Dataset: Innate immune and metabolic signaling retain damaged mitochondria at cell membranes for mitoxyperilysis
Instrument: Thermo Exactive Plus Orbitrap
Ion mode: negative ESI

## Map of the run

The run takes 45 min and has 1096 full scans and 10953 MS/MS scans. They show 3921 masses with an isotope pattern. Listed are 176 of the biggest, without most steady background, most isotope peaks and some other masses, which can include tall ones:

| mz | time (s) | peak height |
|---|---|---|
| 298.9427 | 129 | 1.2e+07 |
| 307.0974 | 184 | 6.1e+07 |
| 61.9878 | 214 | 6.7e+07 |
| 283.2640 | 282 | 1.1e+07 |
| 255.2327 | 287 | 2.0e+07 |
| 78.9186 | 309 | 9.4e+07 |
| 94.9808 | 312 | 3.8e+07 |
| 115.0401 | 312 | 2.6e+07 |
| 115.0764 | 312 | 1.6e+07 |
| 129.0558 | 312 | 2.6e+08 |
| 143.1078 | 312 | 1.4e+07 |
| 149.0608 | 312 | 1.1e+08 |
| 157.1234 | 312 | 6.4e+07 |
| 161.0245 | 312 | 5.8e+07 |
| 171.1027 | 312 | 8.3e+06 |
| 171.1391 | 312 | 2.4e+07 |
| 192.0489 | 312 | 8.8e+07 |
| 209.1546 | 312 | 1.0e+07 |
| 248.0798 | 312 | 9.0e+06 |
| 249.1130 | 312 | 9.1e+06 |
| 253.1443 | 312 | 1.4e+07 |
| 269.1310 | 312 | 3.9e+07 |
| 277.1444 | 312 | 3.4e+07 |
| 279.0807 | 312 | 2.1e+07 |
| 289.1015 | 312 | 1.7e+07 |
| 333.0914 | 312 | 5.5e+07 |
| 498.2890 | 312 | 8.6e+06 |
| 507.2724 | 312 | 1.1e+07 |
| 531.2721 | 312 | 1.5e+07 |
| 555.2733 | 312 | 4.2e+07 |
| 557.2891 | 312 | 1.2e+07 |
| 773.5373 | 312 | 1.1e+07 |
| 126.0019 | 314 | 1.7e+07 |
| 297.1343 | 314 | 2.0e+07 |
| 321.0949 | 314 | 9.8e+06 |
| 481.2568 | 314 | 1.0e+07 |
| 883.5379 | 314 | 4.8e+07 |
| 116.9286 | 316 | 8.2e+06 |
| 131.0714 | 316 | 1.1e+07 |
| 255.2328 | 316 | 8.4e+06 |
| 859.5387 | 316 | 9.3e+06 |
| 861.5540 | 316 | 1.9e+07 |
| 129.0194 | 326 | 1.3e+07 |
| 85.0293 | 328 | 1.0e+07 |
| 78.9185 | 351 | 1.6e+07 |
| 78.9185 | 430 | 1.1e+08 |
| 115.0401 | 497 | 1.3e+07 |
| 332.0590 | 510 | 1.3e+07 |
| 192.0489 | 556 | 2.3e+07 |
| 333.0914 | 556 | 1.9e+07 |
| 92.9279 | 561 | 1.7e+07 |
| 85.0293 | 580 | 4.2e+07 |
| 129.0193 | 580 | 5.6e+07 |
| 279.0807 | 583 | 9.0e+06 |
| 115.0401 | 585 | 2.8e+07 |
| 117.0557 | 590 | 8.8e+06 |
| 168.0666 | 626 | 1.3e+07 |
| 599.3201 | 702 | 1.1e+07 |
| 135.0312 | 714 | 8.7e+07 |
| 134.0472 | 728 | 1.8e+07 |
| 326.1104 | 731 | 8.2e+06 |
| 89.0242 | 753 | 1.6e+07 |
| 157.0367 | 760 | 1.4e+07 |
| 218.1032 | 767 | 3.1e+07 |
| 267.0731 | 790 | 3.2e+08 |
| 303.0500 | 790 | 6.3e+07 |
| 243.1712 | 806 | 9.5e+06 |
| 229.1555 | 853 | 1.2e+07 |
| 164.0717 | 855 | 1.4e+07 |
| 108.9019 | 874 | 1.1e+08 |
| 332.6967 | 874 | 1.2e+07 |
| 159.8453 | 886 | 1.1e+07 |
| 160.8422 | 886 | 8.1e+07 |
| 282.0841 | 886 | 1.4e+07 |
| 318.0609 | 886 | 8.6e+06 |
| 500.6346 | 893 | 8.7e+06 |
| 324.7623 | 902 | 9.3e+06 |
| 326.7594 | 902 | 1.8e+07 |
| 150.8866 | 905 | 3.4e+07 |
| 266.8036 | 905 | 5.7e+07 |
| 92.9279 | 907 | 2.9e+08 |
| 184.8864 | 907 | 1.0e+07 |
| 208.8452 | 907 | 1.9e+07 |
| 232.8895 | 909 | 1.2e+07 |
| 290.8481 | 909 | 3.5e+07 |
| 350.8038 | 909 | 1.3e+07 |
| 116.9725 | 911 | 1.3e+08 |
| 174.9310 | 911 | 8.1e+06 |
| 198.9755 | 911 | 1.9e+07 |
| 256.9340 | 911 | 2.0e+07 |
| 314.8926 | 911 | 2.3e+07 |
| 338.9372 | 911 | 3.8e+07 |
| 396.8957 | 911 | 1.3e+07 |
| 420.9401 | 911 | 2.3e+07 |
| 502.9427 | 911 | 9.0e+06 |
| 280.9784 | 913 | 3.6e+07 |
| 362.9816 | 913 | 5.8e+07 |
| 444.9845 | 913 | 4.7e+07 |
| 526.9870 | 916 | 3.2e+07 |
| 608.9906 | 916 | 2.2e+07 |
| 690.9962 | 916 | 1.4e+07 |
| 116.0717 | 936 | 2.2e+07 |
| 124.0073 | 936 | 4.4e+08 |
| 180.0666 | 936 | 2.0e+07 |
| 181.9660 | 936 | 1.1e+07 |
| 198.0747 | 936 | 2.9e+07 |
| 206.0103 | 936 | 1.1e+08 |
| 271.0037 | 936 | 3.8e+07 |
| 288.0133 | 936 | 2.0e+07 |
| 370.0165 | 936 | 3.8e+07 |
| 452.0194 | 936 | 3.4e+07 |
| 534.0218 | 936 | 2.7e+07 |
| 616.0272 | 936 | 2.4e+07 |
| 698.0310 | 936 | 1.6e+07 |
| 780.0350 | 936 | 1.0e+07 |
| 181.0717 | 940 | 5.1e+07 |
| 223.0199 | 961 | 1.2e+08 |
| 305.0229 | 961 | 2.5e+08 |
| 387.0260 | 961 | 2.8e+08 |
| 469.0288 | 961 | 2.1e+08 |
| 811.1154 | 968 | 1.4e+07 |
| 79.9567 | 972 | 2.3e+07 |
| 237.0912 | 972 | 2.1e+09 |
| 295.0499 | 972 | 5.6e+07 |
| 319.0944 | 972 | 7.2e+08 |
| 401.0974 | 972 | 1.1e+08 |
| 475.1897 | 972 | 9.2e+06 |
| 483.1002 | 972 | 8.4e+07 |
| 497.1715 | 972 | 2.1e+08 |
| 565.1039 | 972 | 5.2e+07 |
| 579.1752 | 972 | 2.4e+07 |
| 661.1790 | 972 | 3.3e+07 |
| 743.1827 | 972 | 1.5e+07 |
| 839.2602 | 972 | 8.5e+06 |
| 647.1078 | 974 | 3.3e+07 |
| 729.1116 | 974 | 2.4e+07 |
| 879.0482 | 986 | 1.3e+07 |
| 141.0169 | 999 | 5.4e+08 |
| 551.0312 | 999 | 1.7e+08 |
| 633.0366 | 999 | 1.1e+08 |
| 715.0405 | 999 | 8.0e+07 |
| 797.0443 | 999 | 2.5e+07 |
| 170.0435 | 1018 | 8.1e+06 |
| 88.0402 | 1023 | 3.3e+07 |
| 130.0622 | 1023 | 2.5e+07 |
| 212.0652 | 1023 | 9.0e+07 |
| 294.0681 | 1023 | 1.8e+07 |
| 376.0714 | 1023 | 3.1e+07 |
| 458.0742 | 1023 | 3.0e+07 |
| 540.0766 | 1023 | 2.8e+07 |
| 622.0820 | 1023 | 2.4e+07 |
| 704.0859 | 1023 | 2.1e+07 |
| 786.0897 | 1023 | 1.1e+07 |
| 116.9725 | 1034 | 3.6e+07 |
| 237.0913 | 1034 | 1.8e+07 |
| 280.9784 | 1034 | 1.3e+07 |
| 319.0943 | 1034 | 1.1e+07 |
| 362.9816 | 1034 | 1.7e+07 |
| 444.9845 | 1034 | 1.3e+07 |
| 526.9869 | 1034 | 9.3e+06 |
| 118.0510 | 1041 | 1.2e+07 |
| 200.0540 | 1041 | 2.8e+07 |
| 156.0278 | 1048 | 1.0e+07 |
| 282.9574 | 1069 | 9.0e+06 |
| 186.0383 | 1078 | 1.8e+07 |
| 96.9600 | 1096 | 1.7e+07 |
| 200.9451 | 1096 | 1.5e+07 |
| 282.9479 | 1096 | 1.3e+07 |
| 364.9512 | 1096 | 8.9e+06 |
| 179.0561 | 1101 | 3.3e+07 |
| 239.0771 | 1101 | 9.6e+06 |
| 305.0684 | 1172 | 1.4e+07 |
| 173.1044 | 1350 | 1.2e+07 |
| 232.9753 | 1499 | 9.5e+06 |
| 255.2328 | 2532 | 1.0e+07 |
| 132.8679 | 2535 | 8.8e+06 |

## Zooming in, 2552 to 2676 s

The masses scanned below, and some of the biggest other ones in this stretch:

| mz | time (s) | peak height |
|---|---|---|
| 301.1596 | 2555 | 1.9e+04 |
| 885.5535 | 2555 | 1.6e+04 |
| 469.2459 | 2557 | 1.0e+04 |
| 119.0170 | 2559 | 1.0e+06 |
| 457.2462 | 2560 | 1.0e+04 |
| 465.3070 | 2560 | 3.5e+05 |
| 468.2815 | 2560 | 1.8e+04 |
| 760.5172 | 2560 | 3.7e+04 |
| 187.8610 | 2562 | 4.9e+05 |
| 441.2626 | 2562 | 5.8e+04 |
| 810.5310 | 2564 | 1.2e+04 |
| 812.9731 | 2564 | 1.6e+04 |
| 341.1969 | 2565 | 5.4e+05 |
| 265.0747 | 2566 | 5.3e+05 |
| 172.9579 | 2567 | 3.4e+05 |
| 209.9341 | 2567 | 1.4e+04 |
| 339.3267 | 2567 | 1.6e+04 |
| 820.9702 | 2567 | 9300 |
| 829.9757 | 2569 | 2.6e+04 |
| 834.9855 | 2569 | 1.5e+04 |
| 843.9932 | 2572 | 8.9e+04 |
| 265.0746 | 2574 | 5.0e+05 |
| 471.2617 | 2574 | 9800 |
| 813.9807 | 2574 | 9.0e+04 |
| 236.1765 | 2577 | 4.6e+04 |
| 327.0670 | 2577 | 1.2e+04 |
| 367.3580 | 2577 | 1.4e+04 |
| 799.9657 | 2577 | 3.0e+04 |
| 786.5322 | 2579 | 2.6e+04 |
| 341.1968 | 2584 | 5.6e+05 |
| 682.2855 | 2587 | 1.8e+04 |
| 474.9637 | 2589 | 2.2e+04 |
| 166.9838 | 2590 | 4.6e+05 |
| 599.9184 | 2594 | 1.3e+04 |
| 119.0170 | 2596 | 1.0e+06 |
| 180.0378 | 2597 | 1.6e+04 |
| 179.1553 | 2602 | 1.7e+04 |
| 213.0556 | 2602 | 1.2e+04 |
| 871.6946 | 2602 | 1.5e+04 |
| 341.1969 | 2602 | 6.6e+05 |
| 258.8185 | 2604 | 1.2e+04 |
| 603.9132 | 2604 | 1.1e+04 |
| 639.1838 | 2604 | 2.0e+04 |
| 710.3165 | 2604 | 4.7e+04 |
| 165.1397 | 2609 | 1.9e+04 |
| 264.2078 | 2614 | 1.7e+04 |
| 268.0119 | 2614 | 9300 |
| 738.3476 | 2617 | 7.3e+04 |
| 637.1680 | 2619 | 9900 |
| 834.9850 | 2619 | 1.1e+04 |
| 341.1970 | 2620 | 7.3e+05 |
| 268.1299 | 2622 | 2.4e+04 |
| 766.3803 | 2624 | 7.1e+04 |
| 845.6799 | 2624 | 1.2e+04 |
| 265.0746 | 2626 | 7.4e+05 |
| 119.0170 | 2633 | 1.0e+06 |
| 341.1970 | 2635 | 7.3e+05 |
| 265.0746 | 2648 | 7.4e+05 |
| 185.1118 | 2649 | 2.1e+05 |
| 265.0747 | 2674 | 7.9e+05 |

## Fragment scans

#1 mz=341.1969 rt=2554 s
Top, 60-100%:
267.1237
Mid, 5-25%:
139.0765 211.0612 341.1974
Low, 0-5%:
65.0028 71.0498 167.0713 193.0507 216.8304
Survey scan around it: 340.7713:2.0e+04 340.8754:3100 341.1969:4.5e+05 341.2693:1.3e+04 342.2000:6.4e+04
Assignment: Ion C18H29O6-, likely [M-H]- of C18H30O6; structure open. (p = 0.99).
Possible structures for C18H30O6 [M-H]- (probability): tributyl (Z)-prop-1-ene-1,2,3-tricarboxylate, CCCCOC(=O)C=C(CC(=O)OCCCC)C(=O)OCCCC, p=43% | tris(2-methylpropyl) (E)-prop-1-ene-1,2,3-tricarboxylate, CC(C)COC(=O)C=C(CC(=O)OCC(C)C)C(=O)OCC(C)C, p=10% | tributan-2-yl (Z)-prop-1-ene-1,2,3-tricarboxylate, CCC(C)OC(=O)C=C(CC(=O)OC(C)CC)C(=O)OC(C)CC, p=9% | something else, p=38%
Fragment ions: 341.1974: C18H29O6- (precursor) | 267.1237: C14H19O5- loss of C4H10O | 211.0612: C10H11O5- loss of C8H18O | 139.0765: C8H11O2-

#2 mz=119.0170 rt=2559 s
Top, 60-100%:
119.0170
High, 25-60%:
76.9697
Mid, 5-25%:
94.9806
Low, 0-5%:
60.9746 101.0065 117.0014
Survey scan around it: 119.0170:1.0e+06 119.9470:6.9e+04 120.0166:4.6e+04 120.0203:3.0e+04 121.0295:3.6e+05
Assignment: Reads as inorganic or metal-containing ion. (p = 0.80)

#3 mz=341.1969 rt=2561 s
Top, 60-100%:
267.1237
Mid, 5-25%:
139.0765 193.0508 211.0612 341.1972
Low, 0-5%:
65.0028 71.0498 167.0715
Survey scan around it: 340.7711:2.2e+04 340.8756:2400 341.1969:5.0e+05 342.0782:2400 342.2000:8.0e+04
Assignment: Ion C18H29O6-, likely [M-H]- of C18H30O6; structure open. (p = 0.99).
Possible structures for C18H30O6 [M-H]- (probability): tributyl (Z)-prop-1-ene-1,2,3-tricarboxylate, CCCCOC(=O)C=C(CC(=O)OCCCC)C(=O)OCCCC, p=43% | tris(2-methylpropyl) (E)-prop-1-ene-1,2,3-tricarboxylate, CC(C)COC(=O)C=C(CC(=O)OCC(C)C)C(=O)OCC(C)C, p=10% | tributan-2-yl (Z)-prop-1-ene-1,2,3-tricarboxylate, CCC(C)OC(=O)C=C(CC(=O)OC(C)CC)C(=O)OC(C)CC, p=9% | something else, p=38%
Fragment ions: 341.1972: C18H29O6- (precursor) | 267.1237: C14H19O5- loss of C4H10O | 211.0612: C10H11O5- loss of C8H18O | 139.0765: C8H11O2-

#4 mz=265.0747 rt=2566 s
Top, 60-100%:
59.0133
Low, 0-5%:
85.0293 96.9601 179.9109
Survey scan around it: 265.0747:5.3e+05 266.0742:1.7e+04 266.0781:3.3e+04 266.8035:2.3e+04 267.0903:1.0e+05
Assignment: Small ions: 59.0133 C2H3O2-. Ranked ion formulas (unconfirmed): C10H17O6S-, score 0.50; C12H14N2O3P-, score 0.13. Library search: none.

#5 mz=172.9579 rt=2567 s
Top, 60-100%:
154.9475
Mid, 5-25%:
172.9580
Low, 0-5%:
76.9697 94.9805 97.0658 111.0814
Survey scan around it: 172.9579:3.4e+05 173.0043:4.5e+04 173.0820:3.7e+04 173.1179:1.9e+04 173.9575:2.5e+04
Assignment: Reads as inorganic or metal-containing ion. (p = 0.80)

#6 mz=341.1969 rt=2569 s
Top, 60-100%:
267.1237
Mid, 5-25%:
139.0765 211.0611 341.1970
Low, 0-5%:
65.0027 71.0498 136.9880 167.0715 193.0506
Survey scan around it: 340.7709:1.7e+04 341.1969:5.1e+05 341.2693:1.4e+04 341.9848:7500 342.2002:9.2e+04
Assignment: Ion C18H29O6-, likely [M-H]- of C18H30O6; structure open. (p = 0.99).
Possible structures for C18H30O6 [M-H]- (probability): tributyl (Z)-prop-1-ene-1,2,3-tricarboxylate, CCCCOC(=O)C=C(CC(=O)OCCCC)C(=O)OCCCC, p=43% | tris(2-methylpropyl) (E)-prop-1-ene-1,2,3-tricarboxylate, CC(C)COC(=O)C=C(CC(=O)OCC(C)C)C(=O)OCC(C)C, p=10% | tributan-2-yl (Z)-prop-1-ene-1,2,3-tricarboxylate, CCC(C)OC(=O)C=C(CC(=O)OC(C)CC)C(=O)OC(C)CC, p=9% | something else, p=38%
Fragment ions: 341.1970: C18H29O6- (precursor) | 267.1237: C14H19O5- loss of C4H10O | 211.0611: C10H11O5- loss of C8H18O | 139.0765: C8H11O2-

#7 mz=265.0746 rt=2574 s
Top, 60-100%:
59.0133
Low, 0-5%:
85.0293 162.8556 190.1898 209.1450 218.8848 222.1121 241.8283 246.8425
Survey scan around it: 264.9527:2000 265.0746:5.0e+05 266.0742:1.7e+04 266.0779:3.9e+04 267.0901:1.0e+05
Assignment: Small ions: 59.0133 C2H3O2-. Ranked ion formulas (unconfirmed): C10H17O6S-, score 0.75. The first would be C10H18O6S as [M-H]-. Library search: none.

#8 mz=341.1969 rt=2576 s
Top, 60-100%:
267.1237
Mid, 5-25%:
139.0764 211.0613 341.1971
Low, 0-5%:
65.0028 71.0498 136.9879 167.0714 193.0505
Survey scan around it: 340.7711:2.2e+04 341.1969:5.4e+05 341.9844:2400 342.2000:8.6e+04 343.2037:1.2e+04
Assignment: Ion C18H29O6-, likely [M-H]- of C18H30O6; structure open. (p = 0.99).
Possible structures for C18H30O6 [M-H]- (probability): tributyl (Z)-prop-1-ene-1,2,3-tricarboxylate, CCCCOC(=O)C=C(CC(=O)OCCCC)C(=O)OCCCC, p=43% | tris(2-methylpropyl) (E)-prop-1-ene-1,2,3-tricarboxylate, CC(C)COC(=O)C=C(CC(=O)OCC(C)C)C(=O)OCC(C)C, p=10% | tributan-2-yl (Z)-prop-1-ene-1,2,3-tricarboxylate, CCC(C)OC(=O)C=C(CC(=O)OC(C)CC)C(=O)OC(C)CC, p=9% | something else, p=38%
Fragment ions: 341.1971: C18H29O6- (precursor) | 267.1237: C14H19O5- loss of C4H10O | 211.0613: C10H11O5- loss of C8H18O | 139.0764: C8H11O2-

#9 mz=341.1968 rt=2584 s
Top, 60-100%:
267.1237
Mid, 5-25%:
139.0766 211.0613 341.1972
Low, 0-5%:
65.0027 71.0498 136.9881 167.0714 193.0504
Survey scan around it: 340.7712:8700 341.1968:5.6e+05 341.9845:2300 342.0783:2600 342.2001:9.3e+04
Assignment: Ion C18H29O6-, likely [M-H]- of C18H30O6; structure open. (p = 0.99).
Possible structures for C18H30O6 [M-H]- (probability): tributyl (Z)-prop-1-ene-1,2,3-tricarboxylate, CCCCOC(=O)C=C(CC(=O)OCCCC)C(=O)OCCCC, p=43% | tris(2-methylpropyl) (E)-prop-1-ene-1,2,3-tricarboxylate, CC(C)COC(=O)C=C(CC(=O)OCC(C)C)C(=O)OCC(C)C, p=10% | tributan-2-yl (Z)-prop-1-ene-1,2,3-tricarboxylate, CCC(C)OC(=O)C=C(CC(=O)OC(C)CC)C(=O)OC(C)CC, p=9% | something else, p=38%
Fragment ions: 341.1972: C18H29O6- (precursor) | 267.1237: C14H19O5- loss of C4H10O | 211.0613: C10H11O5- loss of C8H18O | 139.0766: C8H11O2-

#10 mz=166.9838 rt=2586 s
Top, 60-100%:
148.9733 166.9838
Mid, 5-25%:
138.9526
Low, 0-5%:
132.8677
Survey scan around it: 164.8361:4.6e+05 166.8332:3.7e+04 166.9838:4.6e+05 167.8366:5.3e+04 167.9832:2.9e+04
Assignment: Probably not a sample metabolite as such: iron adduct ion, FeC3H11O2S-. A better scan would help confirm this. (p = 0.80)

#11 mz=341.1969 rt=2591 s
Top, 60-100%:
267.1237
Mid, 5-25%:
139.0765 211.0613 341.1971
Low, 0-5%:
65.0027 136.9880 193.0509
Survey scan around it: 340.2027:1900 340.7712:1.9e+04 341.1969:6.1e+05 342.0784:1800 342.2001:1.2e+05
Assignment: Ion C18H29O6-, likely [M-H]- of C18H30O6; structure open. (p = 0.99).
Possible structures for C18H30O6 [M-H]- (probability): tributyl (Z)-prop-1-ene-1,2,3-tricarboxylate, CCCCOC(=O)C=C(CC(=O)OCCCC)C(=O)OCCCC, p=43% | tris(2-methylpropyl) (E)-prop-1-ene-1,2,3-tricarboxylate, CC(C)COC(=O)C=C(CC(=O)OCC(C)C)C(=O)OCC(C)C, p=10% | tributan-2-yl (Z)-prop-1-ene-1,2,3-tricarboxylate, CCC(C)OC(=O)C=C(CC(=O)OC(C)CC)C(=O)OC(C)CC, p=9% | something else, p=38%
Fragment ions: 341.1971: C18H29O6- (precursor) | 267.1237: C14H19O5- loss of C4H10O | 211.0613: C10H11O5- loss of C8H18O | 139.0765: C8H11O2-

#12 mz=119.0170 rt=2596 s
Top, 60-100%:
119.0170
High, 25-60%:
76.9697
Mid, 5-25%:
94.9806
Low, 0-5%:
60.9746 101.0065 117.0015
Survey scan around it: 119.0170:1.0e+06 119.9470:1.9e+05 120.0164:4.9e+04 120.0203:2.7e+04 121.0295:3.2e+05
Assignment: Reads as inorganic or metal-containing ion. (p = 0.80)

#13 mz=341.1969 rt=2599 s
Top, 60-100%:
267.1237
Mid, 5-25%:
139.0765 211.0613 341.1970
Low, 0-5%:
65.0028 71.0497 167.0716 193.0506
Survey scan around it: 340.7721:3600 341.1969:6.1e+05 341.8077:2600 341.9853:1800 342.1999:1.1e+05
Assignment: Ion C18H29O6-, likely [M-H]- of C18H30O6; structure open. (p = 0.99).
Possible structures for C18H30O6 [M-H]- (probability): tributyl (Z)-prop-1-ene-1,2,3-tricarboxylate, CCCCOC(=O)C=C(CC(=O)OCCCC)C(=O)OCCCC, p=43% | tris(2-methylpropyl) (E)-prop-1-ene-1,2,3-tricarboxylate, CC(C)COC(=O)C=C(CC(=O)OCC(C)C)C(=O)OCC(C)C, p=10% | tributan-2-yl (Z)-prop-1-ene-1,2,3-tricarboxylate, CCC(C)OC(=O)C=C(CC(=O)OC(C)CC)C(=O)OC(C)CC, p=9% | something else, p=38%
Fragment ions: 341.1970: C18H29O6- (precursor) | 267.1237: C14H19O5- loss of C4H10O | 211.0613: C10H11O5- loss of C8H18O | 139.0765: C8H11O2-

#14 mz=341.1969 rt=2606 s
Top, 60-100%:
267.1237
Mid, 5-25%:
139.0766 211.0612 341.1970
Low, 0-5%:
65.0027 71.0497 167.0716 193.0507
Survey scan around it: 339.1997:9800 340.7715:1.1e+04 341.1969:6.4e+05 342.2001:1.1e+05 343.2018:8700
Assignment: Ion C18H29O6-, likely [M-H]- of C18H30O6; structure open. (p = 0.99).
Possible structures for C18H30O6 [M-H]- (probability): tributyl (Z)-prop-1-ene-1,2,3-tricarboxylate, CCCCOC(=O)C=C(CC(=O)OCCCC)C(=O)OCCCC, p=43% | tris(2-methylpropyl) (E)-prop-1-ene-1,2,3-tricarboxylate, CC(C)COC(=O)C=C(CC(=O)OCC(C)C)C(=O)OCC(C)C, p=10% | tributan-2-yl (Z)-prop-1-ene-1,2,3-tricarboxylate, CCC(C)OC(=O)C=C(CC(=O)OC(C)CC)C(=O)OC(C)CC, p=9% | something else, p=38%
Fragment ions: 341.1970: C18H29O6- (precursor) | 267.1237: C14H19O5- loss of C4H10O | 211.0612: C10H11O5- loss of C8H18O | 139.0766: C8H11O2-

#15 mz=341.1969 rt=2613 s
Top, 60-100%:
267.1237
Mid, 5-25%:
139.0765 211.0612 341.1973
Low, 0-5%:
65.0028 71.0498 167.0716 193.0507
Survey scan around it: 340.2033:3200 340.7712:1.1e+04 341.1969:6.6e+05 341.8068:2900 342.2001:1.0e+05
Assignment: Ion C18H29O6-, likely [M-H]- of C18H30O6; structure open. (p = 0.99).
Possible structures for C18H30O6 [M-H]- (probability): tributyl (Z)-prop-1-ene-1,2,3-tricarboxylate, CCCCOC(=O)C=C(CC(=O)OCCCC)C(=O)OCCCC, p=43% | tris(2-methylpropyl) (E)-prop-1-ene-1,2,3-tricarboxylate, CC(C)COC(=O)C=C(CC(=O)OCC(C)C)C(=O)OCC(C)C, p=10% | tributan-2-yl (Z)-prop-1-ene-1,2,3-tricarboxylate, CCC(C)OC(=O)C=C(CC(=O)OC(C)CC)C(=O)OC(C)CC, p=9% | something else, p=38%
Fragment ions: 341.1973: C18H29O6- (precursor) | 267.1237: C14H19O5- loss of C4H10O | 211.0612: C10H11O5- loss of C8H18O | 139.0765: C8H11O2-

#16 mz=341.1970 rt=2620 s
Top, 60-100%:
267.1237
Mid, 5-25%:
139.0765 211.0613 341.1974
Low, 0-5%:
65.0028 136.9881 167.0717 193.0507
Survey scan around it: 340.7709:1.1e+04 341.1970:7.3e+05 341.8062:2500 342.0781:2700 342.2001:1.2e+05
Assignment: Ion C18H29O6-, likely [M-H]- of C18H30O6; structure open. (p = 0.99).
Possible structures for C18H30O6 [M-H]- (probability): tributyl (Z)-prop-1-ene-1,2,3-tricarboxylate, CCCCOC(=O)C=C(CC(=O)OCCCC)C(=O)OCCCC, p=43% | tris(2-methylpropyl) (E)-prop-1-ene-1,2,3-tricarboxylate, CC(C)COC(=O)C=C(CC(=O)OCC(C)C)C(=O)OCC(C)C, p=10% | tributan-2-yl (Z)-prop-1-ene-1,2,3-tricarboxylate, CCC(C)OC(=O)C=C(CC(=O)OC(C)CC)C(=O)OC(C)CC, p=9% | something else, p=38%
Fragment ions: 341.1974: C18H29O6- (precursor) | 267.1237: C14H19O5- loss of C4H10O | 211.0613: C10H11O5- loss of C8H18O | 139.0765: C8H11O2-

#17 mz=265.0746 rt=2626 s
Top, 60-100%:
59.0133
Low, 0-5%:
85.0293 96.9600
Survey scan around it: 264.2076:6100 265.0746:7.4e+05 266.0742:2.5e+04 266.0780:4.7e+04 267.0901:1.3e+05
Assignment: Small ions: 59.0133 C2H3O2-. Ranked ion formulas (unconfirmed): C10H17O6S-, score 0.61; C12H14N2O3P-, score 0.21. The first would be C10H18O6S as [M-H]-. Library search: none.

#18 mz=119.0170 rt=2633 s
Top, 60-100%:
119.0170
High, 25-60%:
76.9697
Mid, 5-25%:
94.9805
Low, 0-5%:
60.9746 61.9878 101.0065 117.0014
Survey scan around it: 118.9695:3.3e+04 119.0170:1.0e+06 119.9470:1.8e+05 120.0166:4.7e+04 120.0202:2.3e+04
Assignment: Reads as inorganic or metal-containing ion. (p = 0.80)

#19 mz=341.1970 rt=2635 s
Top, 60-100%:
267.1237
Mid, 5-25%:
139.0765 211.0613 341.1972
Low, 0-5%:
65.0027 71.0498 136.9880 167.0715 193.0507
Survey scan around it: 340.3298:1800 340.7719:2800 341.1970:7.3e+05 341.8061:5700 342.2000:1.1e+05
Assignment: Ion C18H29O6-, likely [M-H]- of C18H30O6; structure open. (p = 0.99).
Possible structures for C18H30O6 [M-H]- (probability): tributyl (Z)-prop-1-ene-1,2,3-tricarboxylate, CCCCOC(=O)C=C(CC(=O)OCCCC)C(=O)OCCCC, p=43% | tris(2-methylpropyl) (E)-prop-1-ene-1,2,3-tricarboxylate, CC(C)COC(=O)C=C(CC(=O)OCC(C)C)C(=O)OCC(C)C, p=10% | tributan-2-yl (Z)-prop-1-ene-1,2,3-tricarboxylate, CCC(C)OC(=O)C=C(CC(=O)OC(C)CC)C(=O)OC(C)CC, p=9% | something else, p=38%
Fragment ions: 341.1972: C18H29O6- (precursor) | 267.1237: C14H19O5- loss of C4H10O | 211.0613: C10H11O5- loss of C8H18O | 139.0765: C8H11O2-

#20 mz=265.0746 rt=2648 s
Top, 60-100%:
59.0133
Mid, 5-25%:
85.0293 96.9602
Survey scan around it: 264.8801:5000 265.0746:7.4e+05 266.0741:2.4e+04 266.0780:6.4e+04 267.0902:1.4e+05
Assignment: Ranked ion formulas (unconfirmed): C10H17O6S-, score 0.77; C13H14ClN2O2-, score 0.15. The first would be C10H18O6S as [M-H]-. Assuming C10H17O6S-: assigned ions: 96.9602 HO4S-, 85.0293 C4H5O2-, 59.0133 C2H3O2-. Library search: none.

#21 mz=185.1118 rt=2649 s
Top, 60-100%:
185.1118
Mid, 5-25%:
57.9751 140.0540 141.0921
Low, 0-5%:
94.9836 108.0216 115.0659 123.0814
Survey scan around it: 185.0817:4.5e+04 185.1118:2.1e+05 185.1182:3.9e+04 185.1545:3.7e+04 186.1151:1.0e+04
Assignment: Tentatively 3-cyclohexyl-1,1-dimethylthiourea, CN(C)C(=S)NC1CCCCC1 (C9H18N2S, [M-H]-). (p = 0.67).
Possible structures for C9H18N2S [M-H]- (probability): 3-cyclohexyl-1,1-dimethylthiourea, CN(C)C(=S)NC1CCCCC1, p=67% | something else, p=33%
Fragment ions: 185.1118: C9H17N2S- (precursor) | 140.0540: C7H10NS- loss of C2H7N | 57.9751: CNS- loss of C8H17N

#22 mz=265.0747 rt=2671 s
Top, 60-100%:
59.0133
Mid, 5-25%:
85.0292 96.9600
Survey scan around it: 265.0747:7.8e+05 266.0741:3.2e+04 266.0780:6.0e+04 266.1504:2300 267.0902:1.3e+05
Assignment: Ranked ion formulas (unconfirmed): C10H17O6S-, score 0.62. The first would be C10H18O6S as [M-H]-. Assuming C10H17O6S-: assigned ions: 96.9600 HO4S-, 85.0292 C4H5O2-, 59.0133 C2H3O2-. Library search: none.

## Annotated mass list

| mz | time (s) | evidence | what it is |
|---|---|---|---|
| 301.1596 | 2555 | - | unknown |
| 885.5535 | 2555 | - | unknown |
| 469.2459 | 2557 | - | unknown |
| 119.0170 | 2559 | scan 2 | probably an inorganic or metal-containing ion |
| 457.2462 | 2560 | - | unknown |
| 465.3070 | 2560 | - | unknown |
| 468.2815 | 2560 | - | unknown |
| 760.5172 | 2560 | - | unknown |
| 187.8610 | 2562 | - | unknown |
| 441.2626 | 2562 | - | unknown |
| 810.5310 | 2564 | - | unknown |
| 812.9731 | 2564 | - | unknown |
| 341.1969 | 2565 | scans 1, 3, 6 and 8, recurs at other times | probably C18H30O6 [M-H]- (perhaps background, or a peak's tail) |
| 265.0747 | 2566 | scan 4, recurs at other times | unknown (perhaps background, or a peak's tail) |
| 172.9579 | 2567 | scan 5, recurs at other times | probably an inorganic or metal-containing ion (perhaps background, or a peak's tail) |
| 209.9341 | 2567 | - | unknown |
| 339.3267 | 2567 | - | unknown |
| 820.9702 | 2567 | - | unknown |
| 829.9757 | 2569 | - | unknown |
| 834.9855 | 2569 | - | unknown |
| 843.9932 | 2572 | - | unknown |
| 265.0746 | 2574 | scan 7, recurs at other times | unknown (perhaps background, or a peak's tail) |
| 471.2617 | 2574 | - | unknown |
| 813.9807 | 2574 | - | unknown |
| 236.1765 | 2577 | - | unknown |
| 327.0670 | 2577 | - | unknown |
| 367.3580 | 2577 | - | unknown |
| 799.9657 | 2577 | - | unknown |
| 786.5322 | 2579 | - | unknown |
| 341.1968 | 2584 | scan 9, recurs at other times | probably C18H30O6 [M-H]- (perhaps background, or a peak's tail) |
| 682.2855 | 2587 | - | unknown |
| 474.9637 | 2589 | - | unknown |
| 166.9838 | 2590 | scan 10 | probably an iron adduct ion |
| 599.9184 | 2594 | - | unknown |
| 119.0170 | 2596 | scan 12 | probably an inorganic or metal-containing ion |
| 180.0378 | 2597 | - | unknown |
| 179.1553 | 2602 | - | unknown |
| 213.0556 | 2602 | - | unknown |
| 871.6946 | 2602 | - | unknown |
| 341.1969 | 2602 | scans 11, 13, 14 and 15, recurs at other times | probably C18H30O6 [M-H]- (perhaps background, or a peak's tail) |
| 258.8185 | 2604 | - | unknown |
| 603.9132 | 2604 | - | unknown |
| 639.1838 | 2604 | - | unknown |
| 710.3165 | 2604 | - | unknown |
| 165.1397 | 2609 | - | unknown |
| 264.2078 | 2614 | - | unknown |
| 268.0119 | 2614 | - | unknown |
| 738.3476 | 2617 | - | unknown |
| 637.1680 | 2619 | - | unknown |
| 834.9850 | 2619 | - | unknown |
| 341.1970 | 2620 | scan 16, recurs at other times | probably C18H30O6 [M-H]- (perhaps background, or a peak's tail) |
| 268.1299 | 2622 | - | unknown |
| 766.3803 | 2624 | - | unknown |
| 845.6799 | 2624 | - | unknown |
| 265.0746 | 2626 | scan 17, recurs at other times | unknown (perhaps background, or a peak's tail) |
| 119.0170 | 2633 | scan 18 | probably an inorganic or metal-containing ion |
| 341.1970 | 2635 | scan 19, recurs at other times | probably C18H30O6 [M-H]- (perhaps background, or a peak's tail) |
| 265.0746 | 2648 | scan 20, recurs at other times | unknown (perhaps background, or a peak's tail) |
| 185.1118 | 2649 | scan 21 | tentatively 3-cyclohexyl-1,1-dimethylthiourea, C9H18N2S [M-H]- |
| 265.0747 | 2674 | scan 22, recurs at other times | unknown (perhaps background, or a peak's tail) |